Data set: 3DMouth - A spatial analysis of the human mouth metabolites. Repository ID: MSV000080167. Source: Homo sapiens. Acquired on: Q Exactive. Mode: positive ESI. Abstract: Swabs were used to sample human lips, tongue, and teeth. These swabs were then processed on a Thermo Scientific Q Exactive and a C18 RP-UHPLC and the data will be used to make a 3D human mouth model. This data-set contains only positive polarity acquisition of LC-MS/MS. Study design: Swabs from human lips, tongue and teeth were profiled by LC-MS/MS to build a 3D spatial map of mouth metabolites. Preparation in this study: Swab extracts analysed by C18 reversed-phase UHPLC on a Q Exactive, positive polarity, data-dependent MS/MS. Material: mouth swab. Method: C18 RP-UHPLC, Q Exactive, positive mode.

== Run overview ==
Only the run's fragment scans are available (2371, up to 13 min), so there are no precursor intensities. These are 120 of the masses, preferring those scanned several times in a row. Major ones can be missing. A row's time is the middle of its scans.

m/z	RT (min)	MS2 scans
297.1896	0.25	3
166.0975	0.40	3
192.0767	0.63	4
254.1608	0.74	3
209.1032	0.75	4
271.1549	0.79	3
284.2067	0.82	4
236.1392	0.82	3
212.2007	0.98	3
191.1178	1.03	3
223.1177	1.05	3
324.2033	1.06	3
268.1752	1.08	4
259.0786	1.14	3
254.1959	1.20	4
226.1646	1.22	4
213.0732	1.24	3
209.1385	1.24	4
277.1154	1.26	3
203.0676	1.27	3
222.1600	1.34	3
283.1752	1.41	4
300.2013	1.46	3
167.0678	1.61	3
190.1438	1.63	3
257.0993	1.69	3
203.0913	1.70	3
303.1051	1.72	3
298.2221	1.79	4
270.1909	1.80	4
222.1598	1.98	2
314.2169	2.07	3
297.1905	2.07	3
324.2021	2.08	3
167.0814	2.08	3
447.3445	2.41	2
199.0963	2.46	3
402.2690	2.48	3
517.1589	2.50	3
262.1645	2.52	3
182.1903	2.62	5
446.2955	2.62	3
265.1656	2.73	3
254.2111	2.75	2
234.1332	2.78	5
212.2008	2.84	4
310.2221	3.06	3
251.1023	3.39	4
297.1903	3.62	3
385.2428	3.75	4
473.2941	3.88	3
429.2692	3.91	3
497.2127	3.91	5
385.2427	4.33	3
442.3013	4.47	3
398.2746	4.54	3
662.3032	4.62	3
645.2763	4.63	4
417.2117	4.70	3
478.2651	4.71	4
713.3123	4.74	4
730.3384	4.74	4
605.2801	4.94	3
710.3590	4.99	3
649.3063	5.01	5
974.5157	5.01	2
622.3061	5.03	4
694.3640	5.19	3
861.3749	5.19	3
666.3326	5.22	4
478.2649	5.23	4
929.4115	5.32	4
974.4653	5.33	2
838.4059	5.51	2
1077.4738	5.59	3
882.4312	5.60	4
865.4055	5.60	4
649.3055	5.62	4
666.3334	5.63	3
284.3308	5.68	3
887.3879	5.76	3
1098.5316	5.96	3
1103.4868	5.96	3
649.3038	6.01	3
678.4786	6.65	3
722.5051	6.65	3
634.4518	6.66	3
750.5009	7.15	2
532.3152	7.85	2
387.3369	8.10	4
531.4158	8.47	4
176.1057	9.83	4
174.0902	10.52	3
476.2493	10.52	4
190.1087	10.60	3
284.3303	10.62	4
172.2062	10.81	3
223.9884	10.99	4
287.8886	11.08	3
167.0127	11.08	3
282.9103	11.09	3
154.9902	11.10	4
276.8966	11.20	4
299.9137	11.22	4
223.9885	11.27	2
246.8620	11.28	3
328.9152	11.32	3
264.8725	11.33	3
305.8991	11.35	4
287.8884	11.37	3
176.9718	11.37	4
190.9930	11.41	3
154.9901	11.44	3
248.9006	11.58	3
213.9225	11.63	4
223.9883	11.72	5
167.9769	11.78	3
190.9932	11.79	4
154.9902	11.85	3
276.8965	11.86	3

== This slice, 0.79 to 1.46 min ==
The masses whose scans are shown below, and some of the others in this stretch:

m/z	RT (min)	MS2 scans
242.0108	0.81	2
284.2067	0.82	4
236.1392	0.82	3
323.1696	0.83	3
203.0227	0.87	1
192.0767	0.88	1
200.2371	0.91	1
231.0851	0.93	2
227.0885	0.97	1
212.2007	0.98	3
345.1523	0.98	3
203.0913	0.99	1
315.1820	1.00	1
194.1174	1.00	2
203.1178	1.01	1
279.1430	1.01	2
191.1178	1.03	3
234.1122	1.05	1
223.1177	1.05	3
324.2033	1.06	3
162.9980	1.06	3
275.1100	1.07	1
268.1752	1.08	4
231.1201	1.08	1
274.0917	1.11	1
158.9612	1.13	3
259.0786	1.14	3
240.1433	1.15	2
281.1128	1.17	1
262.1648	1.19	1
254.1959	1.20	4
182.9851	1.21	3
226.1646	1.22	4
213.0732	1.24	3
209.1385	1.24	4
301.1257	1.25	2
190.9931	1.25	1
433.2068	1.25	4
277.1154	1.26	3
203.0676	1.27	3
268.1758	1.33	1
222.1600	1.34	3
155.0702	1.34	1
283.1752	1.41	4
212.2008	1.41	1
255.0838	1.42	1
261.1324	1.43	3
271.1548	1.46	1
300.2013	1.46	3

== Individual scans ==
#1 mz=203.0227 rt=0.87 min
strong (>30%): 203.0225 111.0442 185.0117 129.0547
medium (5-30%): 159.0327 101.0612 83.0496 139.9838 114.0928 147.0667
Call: Losses from the precursor: H2O to 185.0117, CO2 to 159.0327. Candidate ion formulas, none certain: C5H7N4O3S+, score 0.09.

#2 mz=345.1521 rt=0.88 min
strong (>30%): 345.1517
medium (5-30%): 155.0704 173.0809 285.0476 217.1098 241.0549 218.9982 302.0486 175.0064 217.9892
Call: Tentative composition C14H26NaO8+. Another ion of the same compound would help confirm this.

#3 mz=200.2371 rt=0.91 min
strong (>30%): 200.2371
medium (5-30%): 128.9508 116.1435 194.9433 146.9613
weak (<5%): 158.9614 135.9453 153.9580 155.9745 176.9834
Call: Tentative composition C13H30N+. A better scan would help confirm this.

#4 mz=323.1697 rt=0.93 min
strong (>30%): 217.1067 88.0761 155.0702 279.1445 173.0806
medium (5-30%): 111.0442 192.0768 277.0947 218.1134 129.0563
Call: [M+H]+ of C14H26O8; best candidate, uncertain: bis[2-(2-hydroxyethoxy)ethyl] hexanedioate, O=C(CCCCC(=O)OCCOCCO)OCCOCCO.
Peak assignments: 111.0442 C6H7O2+; 129.0563 C6H9O3+; 173.0806 C8H13O4+; 217.1067 C10H17O5+; 279.1445 C12H23O7+
Chance of each structure for C14H26O8 [M+H]+: 63% bis[2-(2-hydroxyethoxy)ethyl] hexanedioate, O=C(CCCCC(=O)OCCOCCO)OCCOCCO; 37% none of these

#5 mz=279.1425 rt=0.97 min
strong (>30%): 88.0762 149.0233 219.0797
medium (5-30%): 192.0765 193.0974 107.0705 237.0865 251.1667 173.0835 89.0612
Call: Likely formula C13H18N4O3 ([M+H]+, ion C13H19N4O3+).
Peak assignments: 88.0762 C4H10NO+; 107.0705 C4H11O3+; 149.0233 C8H5O3+; 173.0835 C9H9N4+; 192.0765 C9H10N3O2+; 193.0974 C10H13N2O2+

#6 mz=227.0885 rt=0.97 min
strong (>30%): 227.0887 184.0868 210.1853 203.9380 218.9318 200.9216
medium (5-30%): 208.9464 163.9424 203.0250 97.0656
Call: Reads as inorganic or metal-containing ion. A better scan would help confirm this.

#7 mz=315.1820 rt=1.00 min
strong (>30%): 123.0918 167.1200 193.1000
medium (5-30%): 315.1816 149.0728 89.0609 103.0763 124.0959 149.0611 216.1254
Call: Fragments with one fitting formula: 167.1200 C9H15N2O+, 89.0609 C4H9O2+. Candidate ion formulas, none certain: C17H23N4O2+, score 0.36.

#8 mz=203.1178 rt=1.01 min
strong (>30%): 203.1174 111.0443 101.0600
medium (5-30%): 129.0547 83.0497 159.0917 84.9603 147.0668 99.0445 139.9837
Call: Tentative composition C12H15N2O+. A better scan would help confirm this.

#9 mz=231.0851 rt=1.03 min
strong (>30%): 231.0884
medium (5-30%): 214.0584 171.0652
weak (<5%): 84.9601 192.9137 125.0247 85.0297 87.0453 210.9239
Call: Likely formula C9H12N4O2 ([M+Na]+, ion C9H12N4NaO2+). A better scan would help confirm this.
Peak assignments: 85.0297 C4H5O2+; 87.0453 C4H7O2+; 171.0652 C7H8N4Na+; 214.0584 C9H9N3NaO2+; 231.0884 C9H12N4NaO2+ precursor

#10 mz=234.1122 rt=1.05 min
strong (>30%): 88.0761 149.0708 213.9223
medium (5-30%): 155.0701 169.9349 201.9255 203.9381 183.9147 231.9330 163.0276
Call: Tentative composition C13H16NO3+.
Peak assignments: 88.0761 C4H10NO+

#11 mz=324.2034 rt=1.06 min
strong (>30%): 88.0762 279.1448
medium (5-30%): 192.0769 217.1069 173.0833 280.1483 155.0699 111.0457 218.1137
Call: Losses from the precursor: C2H7N to 279.1448. Fragments with one fitting formula: 88.0762 C4H10NO+. Candidate ion formulas, none certain: C14H30NO7+, score 0.09.

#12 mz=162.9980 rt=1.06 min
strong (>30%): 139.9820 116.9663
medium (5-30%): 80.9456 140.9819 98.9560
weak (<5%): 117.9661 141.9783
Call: Reads as inorganic or metal-containing ion.

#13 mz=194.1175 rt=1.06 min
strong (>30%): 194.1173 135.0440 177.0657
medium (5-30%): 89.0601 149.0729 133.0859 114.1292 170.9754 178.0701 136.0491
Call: Ion formula C11H16NO2+; adduct and structure open.

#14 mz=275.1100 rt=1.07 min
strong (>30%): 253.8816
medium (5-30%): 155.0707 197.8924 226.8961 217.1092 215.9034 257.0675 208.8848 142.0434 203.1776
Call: Reads as inorganic or metal-containing ion.

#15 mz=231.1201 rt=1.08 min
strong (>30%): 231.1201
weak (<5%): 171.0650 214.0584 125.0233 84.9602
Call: Tentative composition C9H20NaO5+. A better scan would help confirm this.

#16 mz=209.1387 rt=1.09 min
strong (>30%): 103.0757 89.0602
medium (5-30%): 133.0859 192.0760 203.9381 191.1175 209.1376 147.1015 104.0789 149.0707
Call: [M+H]+ of C9H20O5, probably COCCOCCOCCOCCO. Class: Organooxygen compounds.
Peak assignments: 89.0602 C4H9O2+; 103.0757 C5H11O2+; 147.1015 C7H15O3+; 209.1376 C9H21O5+ precursor
Chance of each structure for C9H20O5 [M+H]+: 74% COCCOCCOCCOCCO; 26% none of these

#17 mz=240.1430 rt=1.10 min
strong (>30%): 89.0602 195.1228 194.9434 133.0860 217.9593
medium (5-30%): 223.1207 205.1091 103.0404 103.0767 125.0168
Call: [M+NH4]+ of C9H18O6; best candidate, uncertain: 2-[2-[2-(2-hydroxyethoxy)ethoxy]ethoxy]ethyl formate, O=COCCOCCOCCOCCO.
Peak assignments: 89.0602 C4H9O2+; 103.0404 C4H7O3+; 103.0767 C5H11O2+; 195.1228 C8H19O5+; 205.1091 C9H17O5+; 223.1207 C9H19O6+
Chance of each structure for C9H18O6 [M+NH4]+: 52% 2-[2-[2-(2-hydroxyethoxy)ethoxy]ethoxy]ethyl formate, O=COCCOCCOCCOCCO; 48% none of these

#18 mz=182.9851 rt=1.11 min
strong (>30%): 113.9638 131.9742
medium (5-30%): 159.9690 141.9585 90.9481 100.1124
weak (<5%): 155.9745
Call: Reads as inorganic or metal-containing ion.

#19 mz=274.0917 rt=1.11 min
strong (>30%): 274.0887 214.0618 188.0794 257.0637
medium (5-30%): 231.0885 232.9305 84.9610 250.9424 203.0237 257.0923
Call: Likely formula C10H13N5O3 ([M+Na]+, ion C10H13N5NaO3+). Another ion of the same compound would help confirm this.
Peak assignments: 214.0618 C9H9N3NaO2+; 231.0885 C9H12N4NaO2+; 257.0637 C10H10N4NaO3+; 274.0887 C10H13N5NaO3+ precursor

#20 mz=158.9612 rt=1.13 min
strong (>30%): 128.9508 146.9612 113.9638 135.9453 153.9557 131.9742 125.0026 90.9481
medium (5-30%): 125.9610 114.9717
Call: Reads as inorganic or metal-containing ion.

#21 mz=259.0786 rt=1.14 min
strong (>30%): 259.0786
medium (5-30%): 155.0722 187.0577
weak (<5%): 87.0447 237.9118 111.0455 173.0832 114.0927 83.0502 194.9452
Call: Tentative composition C9H16NaO7+. Another ion of the same compound would help confirm this.
Peak assignments: 83.0502 C5H7O+; 87.0447 C4H7O2+; 111.0455 C6H7O2+; 173.0832 C8H13O4+; 187.0577 C6H12NaO5+; 259.0786 C9H16NaO7+ precursor

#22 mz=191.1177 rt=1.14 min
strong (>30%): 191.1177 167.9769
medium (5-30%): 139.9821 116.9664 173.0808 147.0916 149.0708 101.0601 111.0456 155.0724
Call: Tentative composition C11H15N2O+. A better scan would help confirm this.

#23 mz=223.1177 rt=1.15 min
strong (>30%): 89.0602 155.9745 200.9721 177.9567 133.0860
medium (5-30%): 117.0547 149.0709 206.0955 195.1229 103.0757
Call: [M+H]+ of C9H18O6; a weak lead is 2-[2-[2-(2-hydroxyethoxy)ethoxy]ethoxy]ethyl formate, O=COCCOCCOCCOCCO or something close to it. Much of the strong signal is not assigned to this ion.

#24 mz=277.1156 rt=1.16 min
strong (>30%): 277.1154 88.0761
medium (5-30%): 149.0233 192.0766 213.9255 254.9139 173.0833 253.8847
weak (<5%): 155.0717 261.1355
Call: [M+Na]+ of C12H18N2O4; a weak lead is Cc1ccc(NC(=O)OCCOCCO)cc1N or something close to it. Another ion of the same compound would help confirm this.
Peak assignments: 88.0761 C4H10NO+; 149.0233 C8H5O3+; 277.1154 C12H18N2NaO4+ precursor

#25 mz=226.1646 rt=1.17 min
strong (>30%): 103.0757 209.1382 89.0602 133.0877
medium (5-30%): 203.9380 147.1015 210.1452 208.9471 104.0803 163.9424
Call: Elutes with scan 16, and the two masses fit one molecule, C9H20O5, as [M+H]+ there and [M+NH4]+ here. [M+NH4]+ of C9H20O5, probably COCCOCCOCCOCCO. Class: Organooxygen compounds.
Peak assignments: 89.0602 C4H9O2+; 103.0757 C5H11O2+; 147.1015 C7H15O3+; 209.1382 C9H21O5+
Chance of each structure for C9H20O5 [M+NH4]+: 81% COCCOCCOCCOCCO; 19% none of these

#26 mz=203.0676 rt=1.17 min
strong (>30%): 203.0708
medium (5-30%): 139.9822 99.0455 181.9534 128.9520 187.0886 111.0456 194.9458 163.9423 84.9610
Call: Tentative composition C12H11O3+. A better scan would help confirm this.

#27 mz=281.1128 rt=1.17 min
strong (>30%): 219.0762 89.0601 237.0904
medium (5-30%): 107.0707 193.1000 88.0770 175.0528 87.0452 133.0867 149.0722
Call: Tentative composition C13H17N2O5+. A better scan would help confirm this.
Peak assignments: 87.0452 C4H7O2+; 88.0770 C4H10NO+; 89.0601 C4H9O2+; 107.0707 C4H11O3+; 149.0722 C8H9N2O+; 219.0762 C11H11N2O3+; 237.0904 C11H13N2O4+
Chance of each structure for C13H18N2O6 [M+H-H2O]+: 16% Cc1ccc(NC(=O)OCCO)cc1NC(=O)OCCO; 84% none of these

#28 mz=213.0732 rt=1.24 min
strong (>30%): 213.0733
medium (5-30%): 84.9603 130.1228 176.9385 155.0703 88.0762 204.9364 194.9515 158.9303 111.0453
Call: Tentative composition C8H14NaO5+. A better scan would help confirm this.

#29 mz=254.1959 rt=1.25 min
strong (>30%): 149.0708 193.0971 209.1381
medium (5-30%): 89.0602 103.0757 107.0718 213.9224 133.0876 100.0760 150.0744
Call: Tentative composition C11H28NO5+. A better scan would help confirm this. Much of the strong signal is not assigned to this ion.

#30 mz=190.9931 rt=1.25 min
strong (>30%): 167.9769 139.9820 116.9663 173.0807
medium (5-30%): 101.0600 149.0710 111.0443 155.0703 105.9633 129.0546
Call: Reads as inorganic or metal-containing ion. A better scan would help confirm this.

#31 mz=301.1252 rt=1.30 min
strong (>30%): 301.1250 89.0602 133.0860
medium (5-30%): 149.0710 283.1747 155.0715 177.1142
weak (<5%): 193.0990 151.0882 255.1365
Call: Likely formula C13H18N4O3 ([M+Na]+, ion C13H18N4NaO3+). Another ion of the same compound would help confirm this.
Peak assignments: 149.0710 C8H9N2O+; 151.0882 C8H11N2O+; 193.0990 C10H13N2O2+; 301.1250 C13H18N4NaO3+ precursor

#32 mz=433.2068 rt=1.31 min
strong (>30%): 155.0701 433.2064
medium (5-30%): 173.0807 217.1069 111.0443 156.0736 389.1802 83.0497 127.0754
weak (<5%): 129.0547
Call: [M+H]+ of C20H32O10; best candidate, uncertain: 1,4,7,14,17,20-hexaoxacyclohexacosane-8,13,21,26-tetrone, O=C1CCCCC(=O)OCCOCCOC(=O)CCCCC(=O)OCCOCCO1.
Peak assignments: 83.0497 C5H7O+; 111.0443 C6H7O2+; 127.0754 C7H11O2+; 129.0547 C6H9O3+; 173.0807 C8H13O4+; 217.1069 C10H17O5+; 389.1802 C18H29O9+; 433.2064 C20H33O10+ precursor
Chance of each structure for C20H32O10 [M+H]+: 67% 1,4,7,14,17,20-hexaoxacyclohexacosane-8,13,21,26-tetrone, O=C1CCCCC(=O)OCCOCCOC(=O)CCCCC(=O)OCCOCCO1; 33% none of these

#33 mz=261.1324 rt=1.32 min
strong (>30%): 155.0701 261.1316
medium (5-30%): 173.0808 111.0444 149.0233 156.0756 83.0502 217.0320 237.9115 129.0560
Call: Likely magnesium adduct ion: MgC12H19N3O2+.

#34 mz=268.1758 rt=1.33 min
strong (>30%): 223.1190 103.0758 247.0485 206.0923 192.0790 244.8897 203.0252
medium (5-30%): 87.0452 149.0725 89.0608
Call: Tentative composition C11H26NO6+. Much of the strong signal is not assigned to this ion.

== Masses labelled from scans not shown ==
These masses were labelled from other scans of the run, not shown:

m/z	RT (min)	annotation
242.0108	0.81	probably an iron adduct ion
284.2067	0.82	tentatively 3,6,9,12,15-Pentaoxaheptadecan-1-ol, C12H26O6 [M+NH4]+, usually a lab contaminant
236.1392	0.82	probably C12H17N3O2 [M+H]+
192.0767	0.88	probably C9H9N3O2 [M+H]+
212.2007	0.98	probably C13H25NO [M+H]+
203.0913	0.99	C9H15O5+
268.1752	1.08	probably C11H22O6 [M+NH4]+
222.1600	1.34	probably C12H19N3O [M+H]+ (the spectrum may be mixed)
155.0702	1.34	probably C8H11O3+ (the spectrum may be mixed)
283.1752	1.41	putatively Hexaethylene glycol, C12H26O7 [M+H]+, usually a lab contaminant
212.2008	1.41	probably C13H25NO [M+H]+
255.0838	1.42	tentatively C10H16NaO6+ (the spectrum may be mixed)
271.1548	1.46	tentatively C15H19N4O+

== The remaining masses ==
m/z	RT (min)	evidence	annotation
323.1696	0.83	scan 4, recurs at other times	tentatively bis[2-(2-hydroxyethoxy)ethyl] hexanedioate, C14H26O8 [M+H]+, usually a lab contaminant (perhaps background, or a peak's tail)
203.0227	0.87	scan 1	unknown
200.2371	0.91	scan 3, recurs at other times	tentatively C13H30N+ (perhaps background, or a peak's tail)
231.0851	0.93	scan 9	probably C9H12N4O2 [M+Na]+
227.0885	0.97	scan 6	probably an inorganic or metal-containing ion
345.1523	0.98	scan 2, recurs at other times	tentatively C14H26NaO8+ (perhaps background, or a peak's tail)
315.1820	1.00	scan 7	unknown
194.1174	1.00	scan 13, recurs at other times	probably C11H16NO2+ (perhaps background, or a peak's tail)
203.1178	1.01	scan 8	tentatively C12H15N2O+
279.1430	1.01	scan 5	probably C13H18N4O3 [M+H]+
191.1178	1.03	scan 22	tentatively C11H15N2O+
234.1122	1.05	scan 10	tentatively C13H16NO3+
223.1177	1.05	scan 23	tentatively 2-[2-[2-(2-hydroxyethoxy)ethoxy]ethoxy]ethyl formate or an isomer, C9H18O6 [M+H]+ (the spectrum may be mixed), usually a lab contaminant
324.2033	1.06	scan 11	unknown
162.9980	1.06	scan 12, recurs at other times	probably an inorganic or metal-containing ion (perhaps background, or a peak's tail)
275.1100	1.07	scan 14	probably an inorganic or metal-containing ion
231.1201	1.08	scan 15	tentatively C9H20NaO5+
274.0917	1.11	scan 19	probably C10H13N5O3 [M+Na]+
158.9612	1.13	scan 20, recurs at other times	probably an inorganic or metal-containing ion (perhaps background, or a peak's tail)
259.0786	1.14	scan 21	tentatively C9H16NaO7+
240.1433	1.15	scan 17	tentatively 2-[2-[2-(2-hydroxyethoxy)ethoxy]ethoxy]ethyl formate, C9H18O6 [M+NH4]+, usually a lab contaminant
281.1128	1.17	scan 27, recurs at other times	tentatively C13H17N2O5+ (perhaps background, or a peak's tail)
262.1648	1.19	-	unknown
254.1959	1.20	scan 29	tentatively C11H28NO5+ (the spectrum may be mixed)
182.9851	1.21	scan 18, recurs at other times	probably an inorganic or metal-containing ion (perhaps background, or a peak's tail)
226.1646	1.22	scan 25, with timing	probably [M+NH4]+ of the molecule that gives 209.1385 (likely COCCOCCOCCOCCO), usually a lab contaminant
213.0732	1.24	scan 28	tentatively C8H14NaO5+
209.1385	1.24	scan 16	likely COCCOCCOCCOCCO, C9H20O5 [M+H]+, usually a lab contaminant
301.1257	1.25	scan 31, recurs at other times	probably C13H18N4O3 [M+Na]+ (perhaps background, or a peak's tail)
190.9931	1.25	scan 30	probably an inorganic or metal-containing ion
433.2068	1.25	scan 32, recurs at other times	tentatively 1,4,7,14,17,20-hexaoxacyclohexacosane-8,13,21,26-tetrone, C20H32O10 [M+H]+, usually a lab contaminant (perhaps background, or a peak's tail)
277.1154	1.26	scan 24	tentatively Cc1ccc(NC(=O)OCCOCCO)cc1N or an isomer, C12H18N2O4 [M+Na]+
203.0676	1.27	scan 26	tentatively C12H11O3+
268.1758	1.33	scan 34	tentatively C11H26NO6+ (the spectrum may be mixed)
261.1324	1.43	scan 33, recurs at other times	probably a magnesium adduct ion (perhaps background, or a peak's tail)
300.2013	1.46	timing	probably [M+NH4]+ of the molecule that gives 283.1752 (putatively Hexaethylene glycol), usually a lab contaminant

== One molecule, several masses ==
- At 1.24 min, 2 masses probably come from one molecule, likely COCCOCCOCCOCCO (C9H20O5), usually a lab contaminant: 209.1385 [M+H]+ and 226.1646 [M+NH4]+.
- At 1.41 min, 2 masses probably come from one molecule, putatively Hexaethylene glycol (C12H26O7), usually a lab contaminant: 283.1752 [M+H]+ and 300.2013 [M+NH4]+.